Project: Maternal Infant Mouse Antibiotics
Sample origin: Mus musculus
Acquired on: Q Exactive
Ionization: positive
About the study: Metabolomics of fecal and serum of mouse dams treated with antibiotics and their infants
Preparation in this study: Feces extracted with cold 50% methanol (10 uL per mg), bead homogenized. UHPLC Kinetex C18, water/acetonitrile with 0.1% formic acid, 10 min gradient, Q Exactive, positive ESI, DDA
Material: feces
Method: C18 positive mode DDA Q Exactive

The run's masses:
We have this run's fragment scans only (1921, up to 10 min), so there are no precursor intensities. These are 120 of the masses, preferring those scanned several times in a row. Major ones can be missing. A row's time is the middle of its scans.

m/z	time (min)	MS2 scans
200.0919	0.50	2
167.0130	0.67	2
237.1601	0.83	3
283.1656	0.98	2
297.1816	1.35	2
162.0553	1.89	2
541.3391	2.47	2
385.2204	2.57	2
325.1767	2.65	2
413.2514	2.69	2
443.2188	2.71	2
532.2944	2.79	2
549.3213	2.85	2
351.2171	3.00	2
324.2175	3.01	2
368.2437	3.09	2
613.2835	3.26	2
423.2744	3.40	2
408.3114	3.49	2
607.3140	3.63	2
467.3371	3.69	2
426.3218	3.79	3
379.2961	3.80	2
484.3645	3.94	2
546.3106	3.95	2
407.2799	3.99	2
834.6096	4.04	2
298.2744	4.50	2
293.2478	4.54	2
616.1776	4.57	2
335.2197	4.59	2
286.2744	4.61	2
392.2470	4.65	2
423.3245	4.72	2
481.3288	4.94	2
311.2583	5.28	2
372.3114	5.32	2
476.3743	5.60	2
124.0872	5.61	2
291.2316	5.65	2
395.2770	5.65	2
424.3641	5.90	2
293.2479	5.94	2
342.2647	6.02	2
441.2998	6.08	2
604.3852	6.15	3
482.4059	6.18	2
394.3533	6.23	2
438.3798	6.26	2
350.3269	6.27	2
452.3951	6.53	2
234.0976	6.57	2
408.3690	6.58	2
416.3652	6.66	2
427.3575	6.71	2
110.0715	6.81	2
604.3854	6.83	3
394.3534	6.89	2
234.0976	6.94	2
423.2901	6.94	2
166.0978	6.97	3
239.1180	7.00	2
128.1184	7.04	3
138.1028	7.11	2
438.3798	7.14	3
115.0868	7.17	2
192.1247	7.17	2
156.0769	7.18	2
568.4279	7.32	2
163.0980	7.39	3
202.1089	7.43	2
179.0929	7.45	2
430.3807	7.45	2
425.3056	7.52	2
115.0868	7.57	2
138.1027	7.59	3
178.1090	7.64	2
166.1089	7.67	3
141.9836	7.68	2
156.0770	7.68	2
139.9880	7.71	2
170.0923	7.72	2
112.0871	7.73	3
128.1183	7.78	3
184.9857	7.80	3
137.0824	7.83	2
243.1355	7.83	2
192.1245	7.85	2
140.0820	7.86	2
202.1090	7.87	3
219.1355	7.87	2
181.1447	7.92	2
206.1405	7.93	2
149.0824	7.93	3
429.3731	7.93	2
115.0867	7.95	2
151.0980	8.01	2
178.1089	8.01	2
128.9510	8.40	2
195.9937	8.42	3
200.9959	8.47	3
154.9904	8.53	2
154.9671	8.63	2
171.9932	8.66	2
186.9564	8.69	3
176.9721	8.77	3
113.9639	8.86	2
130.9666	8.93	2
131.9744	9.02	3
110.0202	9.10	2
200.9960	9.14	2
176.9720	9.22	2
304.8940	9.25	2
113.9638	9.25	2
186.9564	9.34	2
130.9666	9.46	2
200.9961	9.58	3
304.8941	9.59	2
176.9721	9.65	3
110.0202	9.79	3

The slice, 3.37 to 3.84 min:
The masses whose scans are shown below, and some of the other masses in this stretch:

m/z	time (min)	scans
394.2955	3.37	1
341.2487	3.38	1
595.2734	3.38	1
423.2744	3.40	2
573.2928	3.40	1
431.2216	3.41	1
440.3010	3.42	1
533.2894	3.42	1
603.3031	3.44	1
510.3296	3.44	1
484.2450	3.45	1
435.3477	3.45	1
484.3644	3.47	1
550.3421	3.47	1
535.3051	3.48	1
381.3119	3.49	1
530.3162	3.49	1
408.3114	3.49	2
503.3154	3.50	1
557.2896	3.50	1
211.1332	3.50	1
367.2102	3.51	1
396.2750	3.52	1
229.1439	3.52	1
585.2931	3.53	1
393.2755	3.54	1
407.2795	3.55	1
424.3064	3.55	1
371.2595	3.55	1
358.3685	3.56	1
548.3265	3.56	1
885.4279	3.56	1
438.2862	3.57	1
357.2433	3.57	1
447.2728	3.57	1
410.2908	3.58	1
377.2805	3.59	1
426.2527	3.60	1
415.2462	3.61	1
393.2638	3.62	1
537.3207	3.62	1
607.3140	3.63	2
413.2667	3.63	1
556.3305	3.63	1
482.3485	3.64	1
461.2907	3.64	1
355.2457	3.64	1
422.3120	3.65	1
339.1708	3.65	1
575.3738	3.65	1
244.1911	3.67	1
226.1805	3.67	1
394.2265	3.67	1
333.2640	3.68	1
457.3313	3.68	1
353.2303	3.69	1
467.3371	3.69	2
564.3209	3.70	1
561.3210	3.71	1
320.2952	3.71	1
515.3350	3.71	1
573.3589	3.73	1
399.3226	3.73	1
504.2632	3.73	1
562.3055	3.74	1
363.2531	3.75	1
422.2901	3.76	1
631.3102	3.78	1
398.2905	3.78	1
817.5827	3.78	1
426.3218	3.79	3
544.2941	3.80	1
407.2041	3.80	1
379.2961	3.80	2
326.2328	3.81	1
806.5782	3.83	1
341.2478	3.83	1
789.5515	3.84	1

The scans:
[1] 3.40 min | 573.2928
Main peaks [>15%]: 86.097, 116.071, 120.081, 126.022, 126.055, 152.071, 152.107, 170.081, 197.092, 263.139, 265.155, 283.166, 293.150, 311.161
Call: Best ion formula, uncertain: C29H41N4O8+. This ion alone may not settle the call.
Fragment ions:
- 311.161 C15H23N2O5+
- 293.150 C15H21N2O4+
- 283.166 C14H23N2O4+
- 265.155 C14H21N2O3+
- 263.139 C14H19N2O3+
- 197.092 C9H13N2O3+
- 170.081 C8H12NO3+
- 152.107 C9H14NO+
- 152.071 C8H10NO2+
- 126.055 C6H8NO2+
- 120.081 C8H10N+
- 116.071 C5H10NO2+
- 86.097 C5H12N+

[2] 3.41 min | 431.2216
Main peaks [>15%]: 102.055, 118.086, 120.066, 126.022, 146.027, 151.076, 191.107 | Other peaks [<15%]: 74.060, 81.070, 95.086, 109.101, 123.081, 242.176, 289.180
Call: Ion C20H35N2O6S+, likely [M+NH4]+ of C20H31NO6S; structure open.
Fragment ions:
- 289.180 C18H25O3+
- 242.176 C13H24NO3+
- 191.107 C12H15O2+
- 151.076 C9H11O2+
- 146.027 C5H8NO2S+
- 126.022 C2H8NO3S+
- 123.081 C8H11O+
- 120.066 C4H10NO3+
- 118.086 C5H12NO2+
- 109.101 C8H13+
- 102.055 C4H8NO2+
- 95.086 C7H11+
- 81.070 C6H9+
- 74.060 C3H8NO+
Ranked candidates for C20H31NO6S [M+NH4]+:
- Cc1c(O)cc2c(c1C)OC(C)(CCCC(C)C(=O)NCCS(=O)(=O)O)CC2 (in silico), p=15%
- other, p=85%

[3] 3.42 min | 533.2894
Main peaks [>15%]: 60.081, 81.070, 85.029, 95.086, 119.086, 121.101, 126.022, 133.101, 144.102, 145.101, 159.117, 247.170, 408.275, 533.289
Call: Best ion formula, uncertain: C25H45N2O8S+.
Fragment ions:
- 533.289 C25H45N2O8S+ precursor
- 408.275 C23H38NO5+
- 247.170 C16H23O2+
- 159.117 C12H15+
- 145.101 C11H13+
- 144.102 C7H14NO2+
- 133.101 C10H13+
- 126.022 C2H8NO3S+
- 121.101 C9H13+
- 119.086 C9H11+
- 95.086 C7H11+
- 85.029 C4H5O2+
- 81.070 C6H9+
- 60.081 C3H10N+
Ranked candidates for C25H44N2O8S [M+H]+:
- C[N+](C)(C)CC(CC(=O)[O-])OC(=O)CCCCC=CCC=CCCCCCC(=O)NCCS(=O)(=O)O (in silico), p=15%
- other, p=85%

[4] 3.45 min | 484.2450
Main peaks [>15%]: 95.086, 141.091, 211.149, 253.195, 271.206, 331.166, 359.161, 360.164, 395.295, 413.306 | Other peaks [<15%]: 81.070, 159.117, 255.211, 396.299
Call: The ion is C26H34N3O6+. Likely class: Tetrapyrroles and derivatives. A better scan would help confirm this.
Fragment ions:
- 359.161 C19H23N2O5+
- 331.166 C18H23N2O4+
- 271.206 C19H27O+
- 255.211 C19H27+
- 253.195 C19H25+
- 211.149 C16H19+
- 159.117 C12H15+
- 141.091 C8H13O2+
- 95.086 C7H11+
- 81.070 C6H9+

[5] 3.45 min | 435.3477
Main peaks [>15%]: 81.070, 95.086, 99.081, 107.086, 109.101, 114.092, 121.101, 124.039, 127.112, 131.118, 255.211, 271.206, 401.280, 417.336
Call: Mass differences fit H2O to 417.336. Fragments with one fitting formula: 131.118 C6H15N2O+, 127.112 C8H15O+, 124.039 C6H6NO2+, 121.101 C9H13+, 114.092 C6H12NO+, 109.101 C8H13+, 107.086 C8H11+, 99.081 C6H11O+, 95.086 C7H11+, 81.070 C6H9+. Formula: undetermined. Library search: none.

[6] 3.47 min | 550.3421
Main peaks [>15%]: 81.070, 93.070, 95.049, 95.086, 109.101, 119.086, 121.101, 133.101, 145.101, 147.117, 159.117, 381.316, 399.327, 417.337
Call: The ion is C27H52NO8S+.
Fragment ions:
- 159.117 C12H15+
- 147.117 C11H15+
- 145.101 C11H13+
- 133.101 C10H13+
- 121.101 C9H13+
- 119.086 C9H11+
- 109.101 C8H13+
- 95.086 C7H11+
- 95.049 C6H7O+
- 93.070 C7H9+
- 81.070 C6H9+

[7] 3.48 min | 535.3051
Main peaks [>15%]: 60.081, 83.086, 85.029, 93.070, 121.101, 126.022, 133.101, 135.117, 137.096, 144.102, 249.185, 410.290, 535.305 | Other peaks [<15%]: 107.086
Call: Ion C25H47N2O8S+, likely [M+H]+ of C25H46N2O8S; structure open.
Fragment ions:
- 535.305 C25H47N2O8S+ precursor
- 410.290 C23H40NO5+
- 249.185 C16H25O2+
- 144.102 C7H14NO2+
- 137.096 C9H13O+
- 135.117 C10H15+
- 133.101 C10H13+
- 126.022 C2H8NO3S+
- 121.101 C9H13+
- 107.086 C8H11+
- 93.070 C7H9+
- 85.029 C4H5O2+
- 83.086 C6H11+
- 60.081 C3H10N+
Ranked candidates for C25H46N2O8S [M+H]+:
- C[N+](C)(C)CC(CC(=O)[O-])OC(=O)CCCCCCCC=CCCCCCC(=O)NCCS(=O)(=O)O (in silico), p=18%
- other, p=82%

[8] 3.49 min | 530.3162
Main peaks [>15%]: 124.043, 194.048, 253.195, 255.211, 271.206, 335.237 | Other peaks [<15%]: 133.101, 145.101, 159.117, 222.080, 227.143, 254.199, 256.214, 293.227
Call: Ion C27H48NO7S+, likely [M+H]+ of C27H47NO7S; structure open. Likely class: Steroids and steroid derivatives.
Fragment ions:
- 335.237 C24H31O+
- 271.206 C19H27O+
- 255.211 C19H27+
- 253.195 C19H25+
- 227.143 C16H19O+
- 222.080 C8H16NO4S+
- 194.048 C6H12NO4S+
- 159.117 C12H15+
- 145.101 C11H13+
- 133.101 C10H13+
- 124.043 C3H10NO2S+

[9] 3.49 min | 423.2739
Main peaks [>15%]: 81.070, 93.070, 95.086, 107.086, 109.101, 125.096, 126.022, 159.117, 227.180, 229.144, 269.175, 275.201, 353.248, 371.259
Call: The ion is C24H39O6+. A better scan would help confirm this.
Fragment ions:
- 275.201 C18H27O2+
- 269.175 C15H25O4+
- 229.144 C12H21O4+
- 227.180 C17H23+
- 159.117 C12H15+
- 125.096 C8H13O+
- 109.101 C8H13+
- 107.086 C8H11+
- 95.086 C7H11+
- 93.070 C7H9+
- 81.070 C6H9+

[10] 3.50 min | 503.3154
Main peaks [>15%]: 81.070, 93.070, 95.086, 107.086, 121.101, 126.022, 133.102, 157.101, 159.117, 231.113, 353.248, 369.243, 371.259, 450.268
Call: Fragments with one fitting formula: 159.117 C12H15+, 157.101 C12H13+, 133.102 C10H13+, 121.101 C9H13+, 107.086 C8H11+, 95.086 C7H11+, 93.070 C7H9+, 81.070 C6H9+. Ranked ion formulas (unconfirmed): C25H47N2O6S+, score 0.49. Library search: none.

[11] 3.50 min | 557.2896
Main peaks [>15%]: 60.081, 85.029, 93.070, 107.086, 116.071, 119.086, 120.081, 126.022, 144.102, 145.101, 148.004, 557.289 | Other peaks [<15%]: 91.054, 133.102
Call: Best ion formula, uncertain: C27H45N2O8S+.
Fragment ions:
- 557.289 C27H45N2O8S+ precursor
- 145.101 C11H13+
- 144.102 C7H14NO2+
- 133.102 C10H13+
- 126.022 C2H8NO3S+
- 120.081 C8H10N+
- 119.086 C9H11+
- 116.071 C5H10NO2+
- 107.086 C8H11+
- 93.070 C7H9+
- 91.054 C7H7+
- 85.029 C4H5O2+
- 60.081 C3H10N+
Ranked candidates for C27H44N2O8S [M+H]+:
- C[N+](C)(C)CC(CC(=O)[O-])OC(=O)CCCCC=CCC=CCC=CCC=CCC(=O)NCCS(=O)(=O)O (in silico), p=12%
- other, p=88%

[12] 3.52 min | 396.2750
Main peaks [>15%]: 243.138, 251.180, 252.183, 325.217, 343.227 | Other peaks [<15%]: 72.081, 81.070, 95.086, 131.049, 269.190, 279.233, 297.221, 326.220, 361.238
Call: Ion C22H38NO5+, likely [M+NH4]+ of C22H34O5; structure open.
Fragment ions:
- 361.238 C22H33O4+ (loss of H2O + NH3)
- 343.227 C22H31O3+ (loss of 2 H2O + NH3)
- 325.217 C22H29O2+
- 297.221 C21H29O+
- 279.233 C18H31O2+
- 269.190 C19H25O+
- 251.180 C19H23+
- 131.049 C9H7O+
- 95.086 C7H11+
- 81.070 C6H9+

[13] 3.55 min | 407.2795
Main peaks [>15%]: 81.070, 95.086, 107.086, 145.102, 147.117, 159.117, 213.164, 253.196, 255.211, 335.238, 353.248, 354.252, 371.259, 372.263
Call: Ion C24H39O5+, likely [M+H]+ of C24H38O5; structure open.
Fragment ions:
- 371.259 C24H35O3+ (loss of 2 H2O)
- 353.248 C24H33O2+ (loss of 3 H2O)
- 335.238 C24H31O+
- 255.211 C19H27+
- 213.164 C16H21+
- 159.117 C12H15+
- 147.117 C11H15+
- 145.102 C11H13+
- 107.086 C8H11+
- 95.086 C7H11+
- 81.070 C6H9+

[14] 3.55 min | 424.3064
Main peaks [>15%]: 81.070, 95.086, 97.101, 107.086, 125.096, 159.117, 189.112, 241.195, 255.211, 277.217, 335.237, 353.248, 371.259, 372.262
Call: Appears at about the same time as scan 13, and the two masses fit one molecule, C24H38O5, as [M+H]+ there and [M+NH4]+ here. That would make the ion C24H42NO5+.
Fragment ions:
- 371.259 C24H35O3+ (loss of 2 H2O + NH3)
- 353.248 C24H33O2+
- 335.237 C24H31O+
- 277.217 C18H29O2+
- 189.112 C9H17O4+
- 159.117 C12H15+
- 125.096 C8H13O+
- 107.086 C8H11+
- 97.101 C7H13+
- 95.086 C7H11+
- 81.070 C6H9+

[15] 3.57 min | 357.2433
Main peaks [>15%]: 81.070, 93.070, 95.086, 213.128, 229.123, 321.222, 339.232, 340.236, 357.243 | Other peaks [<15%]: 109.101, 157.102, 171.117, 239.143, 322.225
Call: The ion is C23H33O3+.
Fragment ions:
- 357.243 C23H33O3+ precursor
- 339.232 C23H31O2+ (loss of H2O)
- 321.222 C23H29O+ (loss of 2 H2O)
- 239.143 C17H19O+
- 229.123 C15H17O2+
- 213.128 C15H17O+
- 171.117 C13H15+
- 157.102 C12H13+
- 109.101 C8H13+
- 95.086 C7H11+
- 93.070 C7H9+
- 81.070 C6H9+

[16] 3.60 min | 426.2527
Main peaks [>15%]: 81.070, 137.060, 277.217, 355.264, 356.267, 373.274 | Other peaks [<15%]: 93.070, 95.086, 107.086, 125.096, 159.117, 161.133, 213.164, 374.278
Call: Fragments with one fitting formula: 161.133 C12H17+, 159.117 C12H15+, 137.060 C8H9O2+, 125.096 C8H13O+, 107.086 C8H11+, 95.086 C7H11+, 93.070 C7H9+, 81.070 C6H9+. Formula: undetermined. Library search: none.

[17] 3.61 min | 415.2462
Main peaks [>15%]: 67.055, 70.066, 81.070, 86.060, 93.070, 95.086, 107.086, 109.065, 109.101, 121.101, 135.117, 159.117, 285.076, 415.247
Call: Fragments with one fitting formula: 159.117 C12H15+, 135.117 C10H15+, 121.101 C9H13+, 109.101 C8H13+, 109.065 C7H9O+, 107.086 C8H11+, 95.086 C7H11+, 93.070 C7H9+, 86.060 C4H8NO+, 81.070 C6H9+, 70.066 C4H8N+, 67.055 C5H7+. Formula: undetermined. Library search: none.

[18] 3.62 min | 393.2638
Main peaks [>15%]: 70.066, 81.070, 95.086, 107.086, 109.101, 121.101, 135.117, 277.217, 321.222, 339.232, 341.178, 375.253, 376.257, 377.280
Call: Mass differences fit H2O to 375.253, 3 H2O to 339.232. Fragments with one fitting formula: 135.117 C10H15+, 121.101 C9H13+, 109.101 C8H13+, 107.086 C8H11+, 95.086 C7H11+, 81.070 C6H9+, 70.066 C4H8N+. Formula: undetermined. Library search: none.

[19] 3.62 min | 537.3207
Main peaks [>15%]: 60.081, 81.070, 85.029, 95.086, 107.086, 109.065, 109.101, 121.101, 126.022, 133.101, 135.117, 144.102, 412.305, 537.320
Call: Ion C25H49N2O8S+, likely [M+H]+ of C25H48N2O8S; structure open. A better scan would help confirm this.
Fragment ions:
- 537.320 C25H49N2O8S+ precursor
- 144.102 C7H14NO2+
- 135.117 C10H15+
- 133.101 C10H13+
- 126.022 C2H8NO3S+
- 121.101 C9H13+
- 109.101 C8H13+
- 109.065 C7H9O+
- 107.086 C8H11+
- 95.086 C7H11+
- 85.029 C4H5O2+
- 81.070 C6H9+
- 60.081 C3H10N+
Ranked candidates for C25H48N2O8S [M+H]+:
- C[N+](C)(C)CC(CC(=O)[O-])OC(=O)CCCCCCCCCCCCCCC(=O)NCCS(=O)(=O)O (in silico), p=19%
- other, p=81%

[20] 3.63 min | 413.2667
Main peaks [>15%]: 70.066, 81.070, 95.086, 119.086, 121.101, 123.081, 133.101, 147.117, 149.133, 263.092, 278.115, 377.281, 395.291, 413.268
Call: Fragments with one fitting formula: 149.133 C11H17+, 147.117 C11H15+, 133.101 C10H13+, 123.081 C8H11O+, 121.101 C9H13+, 119.086 C9H11+, 95.086 C7H11+, 81.070 C6H9+, 70.066 C4H8N+. Formula: undetermined. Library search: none.

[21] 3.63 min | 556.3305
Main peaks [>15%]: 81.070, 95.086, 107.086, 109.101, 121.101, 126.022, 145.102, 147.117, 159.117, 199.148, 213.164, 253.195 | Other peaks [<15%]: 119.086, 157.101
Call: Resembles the [M+H-H2O]+ spectrum of (((3a,7a,22S)-3,7,22-trihydroxy-24-oxocholan-24-yl)amino)ethanesulfonic acid (CC(CC(O)C(=O)NCCS(=O)(=O)O)C1CCC2C3C(O)CC4CC(O)CCC4(C)C3CCC12C, m/z 498.2884); the precursor differs by +C3H6O. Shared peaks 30, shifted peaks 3. That gives C29H50NO7S+. The formula is firmer than the structure.
Fragment ions:
- 213.164 C16H21+
- 199.148 C15H19+
- 159.117 C12H15+
- 157.101 C12H13+
- 147.117 C11H15+
- 145.102 C11H13+
- 126.022 C2H8NO3S+
- 121.101 C9H13+
- 119.086 C9H11+
- 109.101 C8H13+
- 107.086 C8H11+
- 95.086 C7H11+
- 81.070 C6H9+

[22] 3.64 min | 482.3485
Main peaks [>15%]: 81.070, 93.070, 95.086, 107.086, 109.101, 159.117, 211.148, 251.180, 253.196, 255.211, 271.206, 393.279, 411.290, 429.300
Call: The ion is C27H48NO6+. A better scan would help confirm this.
Fragment ions:
- 429.300 C27H41O4+ (loss of 2 H2O + NH3)
- 411.290 C27H39O3+
- 393.279 C27H37O2+
- 255.211 C19H27+
- 253.196 C19H25+
- 251.180 C19H23+
- 211.148 C16H19+
- 159.117 C12H15+
- 109.101 C8H13+
- 107.086 C8H11+
- 95.086 C7H11+
- 93.070 C7H9+
- 81.070 C6H9+

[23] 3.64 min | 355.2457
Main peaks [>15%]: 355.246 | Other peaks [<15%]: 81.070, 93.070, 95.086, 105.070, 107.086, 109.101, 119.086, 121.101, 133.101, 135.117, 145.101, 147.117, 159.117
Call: Ion C18H36NaO5+, likely [M+Na]+ of C18H36O5; structure open. This ion alone may not settle the call.
Fragment ions:
- 355.246 C18H36NaO5+ precursor
- 159.117 C12H15+
- 147.117 C11H15+
- 145.101 C11H13+
- 135.117 C10H15+
- 133.101 C10H13+
- 121.101 C9H13+
- 119.086 C9H11+
- 109.101 C8H13+
- 107.086 C8H11+
- 105.070 C8H9+
- 95.086 C7H11+
- 93.070 C7H9+
- 81.070 C6H9+

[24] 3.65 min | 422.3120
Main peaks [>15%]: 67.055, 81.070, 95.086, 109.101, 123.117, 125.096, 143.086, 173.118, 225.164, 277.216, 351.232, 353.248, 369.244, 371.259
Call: Likely the lipid MG 18:1;O3 (C21H40O7, [M+NH4]+). A better scan would help confirm this.
Fragment ions:
- 277.216 C18H29O2+
- 225.164 C17H21+
- 173.118 C9H17O3+
- 143.086 C11H11+
- 125.096 C8H13O+
- 123.117 C9H15+
- 109.101 C8H13+
- 95.086 C7H11+
- 81.070 C6H9+
- 67.055 C5H7+

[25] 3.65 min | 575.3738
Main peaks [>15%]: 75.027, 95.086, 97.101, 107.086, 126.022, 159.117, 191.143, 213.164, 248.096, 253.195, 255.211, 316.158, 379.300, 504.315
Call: Tentatively CC(CCCC(C)C1CCC2C3C(O)CC4CC(O)CCC4(C)C3CC(O)C12C)C(=O)NCCS(=O)(=O)O or a related isomer (C29H51NO7S, [M+NH4]+).
Fragment ions:
- 504.315 C29H46NO4S+
- 316.158 C15H26NO4S+
- 255.211 C19H27+
- 253.195 C19H25+
- 248.096 C10H18NO4S+
- 213.164 C16H21+
- 191.143 C13H19O+
- 159.117 C12H15+
- 126.022 C2H8NO3S+
- 107.086 C8H11+
- 97.101 C7H13+
- 95.086 C7H11+
- 75.027 C3H7S+
Ranked candidates for C29H51NO7S [M+NH4]+:
- CC(CCCC(C)C1CCC2C3C(O)CC4CC(O)CCC4(C)C3CC(O)C12C)C(=O)NCCS(=O)(=O)O, p=25%
- other, p=75%

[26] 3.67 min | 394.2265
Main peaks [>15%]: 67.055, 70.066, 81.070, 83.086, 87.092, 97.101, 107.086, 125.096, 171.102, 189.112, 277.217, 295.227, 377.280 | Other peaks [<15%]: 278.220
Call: The ion is C18H36NO6S+. A better scan would help confirm this.
Fragment ions:
- 295.227 C18H31O3+
- 189.112 C9H17O4+
- 171.102 C9H15O3+
- 125.096 C8H13O+
- 107.086 C8H11+
- 97.101 C7H13+
- 83.086 C6H11+
- 81.070 C6H9+
- 67.055 C5H7+

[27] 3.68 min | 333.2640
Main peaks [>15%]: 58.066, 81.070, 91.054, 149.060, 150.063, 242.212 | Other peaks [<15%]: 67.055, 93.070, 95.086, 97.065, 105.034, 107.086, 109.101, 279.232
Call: Appears at about the same time as scan 23, and the two masses fit one molecule, C18H36O5, as [M+Na]+ there and [M+H]+ here. That would make the ion C18H37O5+.

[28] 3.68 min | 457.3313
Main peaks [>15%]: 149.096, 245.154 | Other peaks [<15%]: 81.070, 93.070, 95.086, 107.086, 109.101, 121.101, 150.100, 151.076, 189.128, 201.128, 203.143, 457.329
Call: Best ion formula, uncertain: C29H45O4+.
Fragment ions:
- 457.329 C29H45O4+ precursor
- 245.154 C16H21O2+
- 203.143 C14H19O+
- 201.128 C14H17O+
- 189.128 C13H17O+
- 151.076 C9H11O2+
- 149.096 C10H13O+
- 121.101 C9H13+
- 109.101 C8H13+
- 107.086 C8H11+
- 95.086 C7H11+
- 93.070 C7H9+
- 81.070 C6H9+

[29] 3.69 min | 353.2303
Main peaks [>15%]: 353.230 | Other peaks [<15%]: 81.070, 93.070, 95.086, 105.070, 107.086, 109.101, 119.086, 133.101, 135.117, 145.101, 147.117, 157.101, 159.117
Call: Ion C18H34NaO5+, likely [M+Na]+ of C18H34O5; structure open. A better scan would help confirm this.
Fragment ions:
- 353.230 C18H34NaO5+ precursor
- 159.117 C12H15+
- 157.101 C12H13+
- 147.117 C11H15+
- 145.101 C11H13+
- 135.117 C10H15+
- 133.101 C10H13+
- 119.086 C9H11+
- 109.101 C8H13+
- 107.086 C8H11+
- 105.070 C8H9+
- 95.086 C7H11+
- 93.070 C7H9+
- 81.070 C6H9+

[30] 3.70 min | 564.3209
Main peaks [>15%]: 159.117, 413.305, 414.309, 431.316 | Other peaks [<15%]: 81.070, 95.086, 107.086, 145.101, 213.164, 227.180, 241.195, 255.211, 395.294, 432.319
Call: Ion C27H50NO9S+, likely [M+NH4]+ of C27H46O9S; structure open.

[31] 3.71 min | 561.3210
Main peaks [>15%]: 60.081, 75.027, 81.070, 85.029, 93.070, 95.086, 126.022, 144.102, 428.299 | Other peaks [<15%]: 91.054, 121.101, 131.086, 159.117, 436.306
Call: Fragments with one fitting formula: 159.117 C12H15+, 144.102 C7H14NO2+, 131.086 C10H11+, 121.101 C9H13+, 95.086 C7H11+, 93.070 C7H9+, 91.054 C7H7+, 85.029 C4H5O2+, 81.070 C6H9+, 60.081 C3H10N+. Ranked ion formulas (unconfirmed): C27H49N2O8S+, score 0.24. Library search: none.

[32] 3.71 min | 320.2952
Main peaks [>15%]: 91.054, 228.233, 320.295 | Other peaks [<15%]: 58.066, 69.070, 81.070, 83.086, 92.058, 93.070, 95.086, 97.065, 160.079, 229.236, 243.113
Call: Ion C21H38NO+, likely [M]+ of C21H38NO; structure open.
Fragment ions:
- 320.295 C21H38NO+ precursor
- 228.233 C14H30NO+ (loss of C7H8)
- 97.065 C6H9O+
- 95.086 C7H11+
- 93.070 C7H9+
- 91.054 C7H7+
- 83.086 C6H11+
- 81.070 C6H9+
- 69.070 C5H9+
- 58.066 C3H8N+
Ranked candidates for C21H38NO [M]+:
- benzyl-(12-hydroxydodecyl)-dimethylazanium, C[N+](C)(CCCCCCCCCCCCO)Cc1ccccc1, p=49%
- benzyl-(11-hydroxydodecyl)-dimethylazanium, CC(O)CCCCCCCCCC[N+](C)(C)Cc1ccccc1, p=8%
- benzyl-(2-hydroxydodecyl)-dimethylazanium, CCCCCCCCCCC(O)C[N+](C)(C)Cc1ccccc1, p=5%
- other, p=38%

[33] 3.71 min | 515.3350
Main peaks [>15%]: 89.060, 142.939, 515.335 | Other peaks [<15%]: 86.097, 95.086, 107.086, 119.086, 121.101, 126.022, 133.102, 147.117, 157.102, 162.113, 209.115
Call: Fragments with one fitting formula: 162.113 C7H16NO3+, 157.102 C12H13+, 147.117 C11H15+, 133.102 C10H13+, 121.101 C9H13+, 119.086 C9H11+, 107.086 C8H11+, 95.086 C7H11+, 89.060 C4H9O2+, 86.097 C5H12N+. Formula: undetermined. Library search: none.

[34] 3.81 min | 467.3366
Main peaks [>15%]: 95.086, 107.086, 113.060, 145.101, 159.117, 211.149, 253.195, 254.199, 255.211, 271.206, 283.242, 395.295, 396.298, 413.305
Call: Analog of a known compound (CC(CCC(O)CCO)C1CCC2C3C(O)CC4CC(O)CCC4(C)C3CC(O)C12C); mass difference +27.9949, +CO. (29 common, 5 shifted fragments) That gives C27H46O6 ([M+H]+). The link is tentative.
Fragment ions:
- 413.305 C27H41O3+ (loss of 3 H2O)
- 395.295 C27H39O2+
- 255.211 C19H27+
- 253.195 C19H25+
- 211.149 C16H19+
- 159.117 C12H15+
- 145.101 C11H13+
- 107.086 C8H11+
- 95.086 C7H11+

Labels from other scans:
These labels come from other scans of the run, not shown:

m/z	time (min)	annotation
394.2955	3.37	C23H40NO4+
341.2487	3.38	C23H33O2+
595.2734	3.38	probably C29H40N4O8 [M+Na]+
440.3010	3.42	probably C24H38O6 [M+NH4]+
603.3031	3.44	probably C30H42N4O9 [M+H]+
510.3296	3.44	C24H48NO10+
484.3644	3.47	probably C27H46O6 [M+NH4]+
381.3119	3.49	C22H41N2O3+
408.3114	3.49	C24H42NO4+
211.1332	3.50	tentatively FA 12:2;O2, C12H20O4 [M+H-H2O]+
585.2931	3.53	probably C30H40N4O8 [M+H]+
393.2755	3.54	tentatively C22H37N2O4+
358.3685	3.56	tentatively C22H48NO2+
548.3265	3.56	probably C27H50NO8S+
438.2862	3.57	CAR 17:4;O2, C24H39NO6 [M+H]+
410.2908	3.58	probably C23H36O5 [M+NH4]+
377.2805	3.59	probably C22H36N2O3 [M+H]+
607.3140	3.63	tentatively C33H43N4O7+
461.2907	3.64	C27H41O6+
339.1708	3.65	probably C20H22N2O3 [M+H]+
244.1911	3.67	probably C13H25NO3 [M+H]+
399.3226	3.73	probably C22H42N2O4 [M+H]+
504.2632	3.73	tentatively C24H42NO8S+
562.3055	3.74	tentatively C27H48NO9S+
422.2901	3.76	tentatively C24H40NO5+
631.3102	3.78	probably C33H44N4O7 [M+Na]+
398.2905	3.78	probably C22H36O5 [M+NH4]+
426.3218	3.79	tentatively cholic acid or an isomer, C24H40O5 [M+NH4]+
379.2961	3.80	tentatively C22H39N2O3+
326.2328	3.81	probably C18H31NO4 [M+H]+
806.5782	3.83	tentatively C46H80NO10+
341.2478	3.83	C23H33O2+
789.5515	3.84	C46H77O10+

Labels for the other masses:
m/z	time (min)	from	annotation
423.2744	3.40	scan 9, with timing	probably [M+H]+ of the molecule that gives 440.3010 (C24H38O6)
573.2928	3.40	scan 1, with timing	probably [M+H]+ of the molecule that gives 595.2734 (C29H40N4O8)
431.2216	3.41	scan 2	probably C20H31NO6S [M+NH4]+
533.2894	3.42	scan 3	tentatively C25H45N2O8S+
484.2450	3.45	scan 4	probably C26H34N3O6+
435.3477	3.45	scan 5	unlabelled
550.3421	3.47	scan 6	C27H52NO8S+
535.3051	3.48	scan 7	probably C25H46N2O8S [M+H]+
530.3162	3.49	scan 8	probably C27H47NO7S [M+H]+
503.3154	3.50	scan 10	unlabelled
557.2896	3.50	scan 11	tentatively C27H45N2O8S+
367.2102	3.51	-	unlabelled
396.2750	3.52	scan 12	probably C22H34O5 [M+NH4]+
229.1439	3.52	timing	probably [M+H]+ of the molecule that gives 211.1332 (tentatively FA 12:2;O2)
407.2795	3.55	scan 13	probably C24H38O5 [M+H]+
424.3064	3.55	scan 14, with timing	probably [M+NH4]+ of the molecule that gives 407.2795 (C24H38O5)
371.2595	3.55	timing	probably [M+H-2H2O]+ of the molecule that gives 407.2795 (C24H38O5)
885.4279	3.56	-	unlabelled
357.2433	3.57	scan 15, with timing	probably [M+H-2H2O]+ of the molecule that gives 410.2908 (C23H36O5)
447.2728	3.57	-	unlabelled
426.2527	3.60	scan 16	unlabelled
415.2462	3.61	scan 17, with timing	probably [M+Na]+ of the molecule that gives 410.2908 (C23H36O5)
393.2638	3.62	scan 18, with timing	probably [M+H]+ of the molecule that gives 410.2908 (C23H36O5)
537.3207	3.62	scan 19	probably C25H48N2O8S [M+H]+
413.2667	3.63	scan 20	unlabelled
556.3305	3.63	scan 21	C29H50NO7S+
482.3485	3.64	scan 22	probably C27H48NO6+
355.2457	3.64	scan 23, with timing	probably [M+Na]+ of the molecule that gives 333.2640 (C18H36O5)
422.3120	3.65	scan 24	likely MG 18:1;O3, C21H40O7 [M+NH4]+
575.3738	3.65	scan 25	tentatively CC(CCCC(C)C1CCC2C3C(O)CC4CC(O)CCC4(C)C3CC(O)C12C)C(=O)NCCS(=O)(=O)O or an isomer, C29H51NO7S [M+NH4]+
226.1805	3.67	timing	probably [M+H-H2O]+ of the molecule that gives 244.1911 (C13H25NO3)
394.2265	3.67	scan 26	probably C18H36NO6S+
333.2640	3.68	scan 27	probably C18H36O5 [M+H]+
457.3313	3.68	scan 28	tentatively C29H45O4+
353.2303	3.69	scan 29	probably C18H34O5 [M+Na]+
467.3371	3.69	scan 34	probably C27H46O6 [M+H]+
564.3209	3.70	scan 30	probably C27H46O9S [M+NH4]+
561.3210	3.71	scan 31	unlabelled
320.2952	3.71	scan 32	probably C21H38NO [M]+
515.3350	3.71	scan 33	unlabelled
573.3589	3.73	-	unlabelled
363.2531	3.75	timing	probably [M+H-H2O]+ of the molecule that gives 398.2905 (C22H36O5)
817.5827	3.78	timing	probably [2M+H]+ of the molecule that gives 426.3218 (tentatively cholic acid or an isomer)
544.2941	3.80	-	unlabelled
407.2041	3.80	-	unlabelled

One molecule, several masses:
- At 3.38 min, 2 masses probably come from one molecule, C29H40N4O8: 595.2734 [M+Na]+ and 573.2928 [M+H]+.
- At 3.42 min, 2 masses probably come from one molecule, C24H38O6: 440.3010 [M+NH4]+ and 423.2744 [M+H]+.
- At 3.50 min, 2 masses probably come from one molecule, tentatively FA 12:2;O2 (C12H20O4): 211.1332 [M+H-H2O]+ and 229.1439 [M+H]+.
- At 3.55 min, 3 masses probably come from one molecule, C24H38O5: 407.2795 [M+H]+, 424.3064 [M+NH4]+ and 371.2595 [M+H-2H2O]+.
- At 3.58 min, 4 masses probably come from one molecule, C23H36O5: 410.2908 [M+NH4]+, 393.2638 [M+H]+, 415.2462 [M+Na]+ and 357.2433 [M+H-2H2O]+.
- At 3.67 min, 2 masses probably come from one molecule, C13H25NO3: 244.1911 [M+H]+ and 226.1805 [M+H-H2O]+.
- At 3.68 min, 2 masses probably come from one molecule, C18H36O5: 333.2640 [M+H]+ and 355.2457 [M+Na]+.
- At 3.78 min, 2 masses probably come from one molecule, C22H36O5: 398.2905 [M+NH4]+ and 363.2531 [M+H-H2O]+.
- At 3.79 min, 2 masses probably come from one molecule, tentatively cholic acid or an isomer (C24H40O5): 426.3218 [M+NH4]+ and 817.5827 [2M+H]+.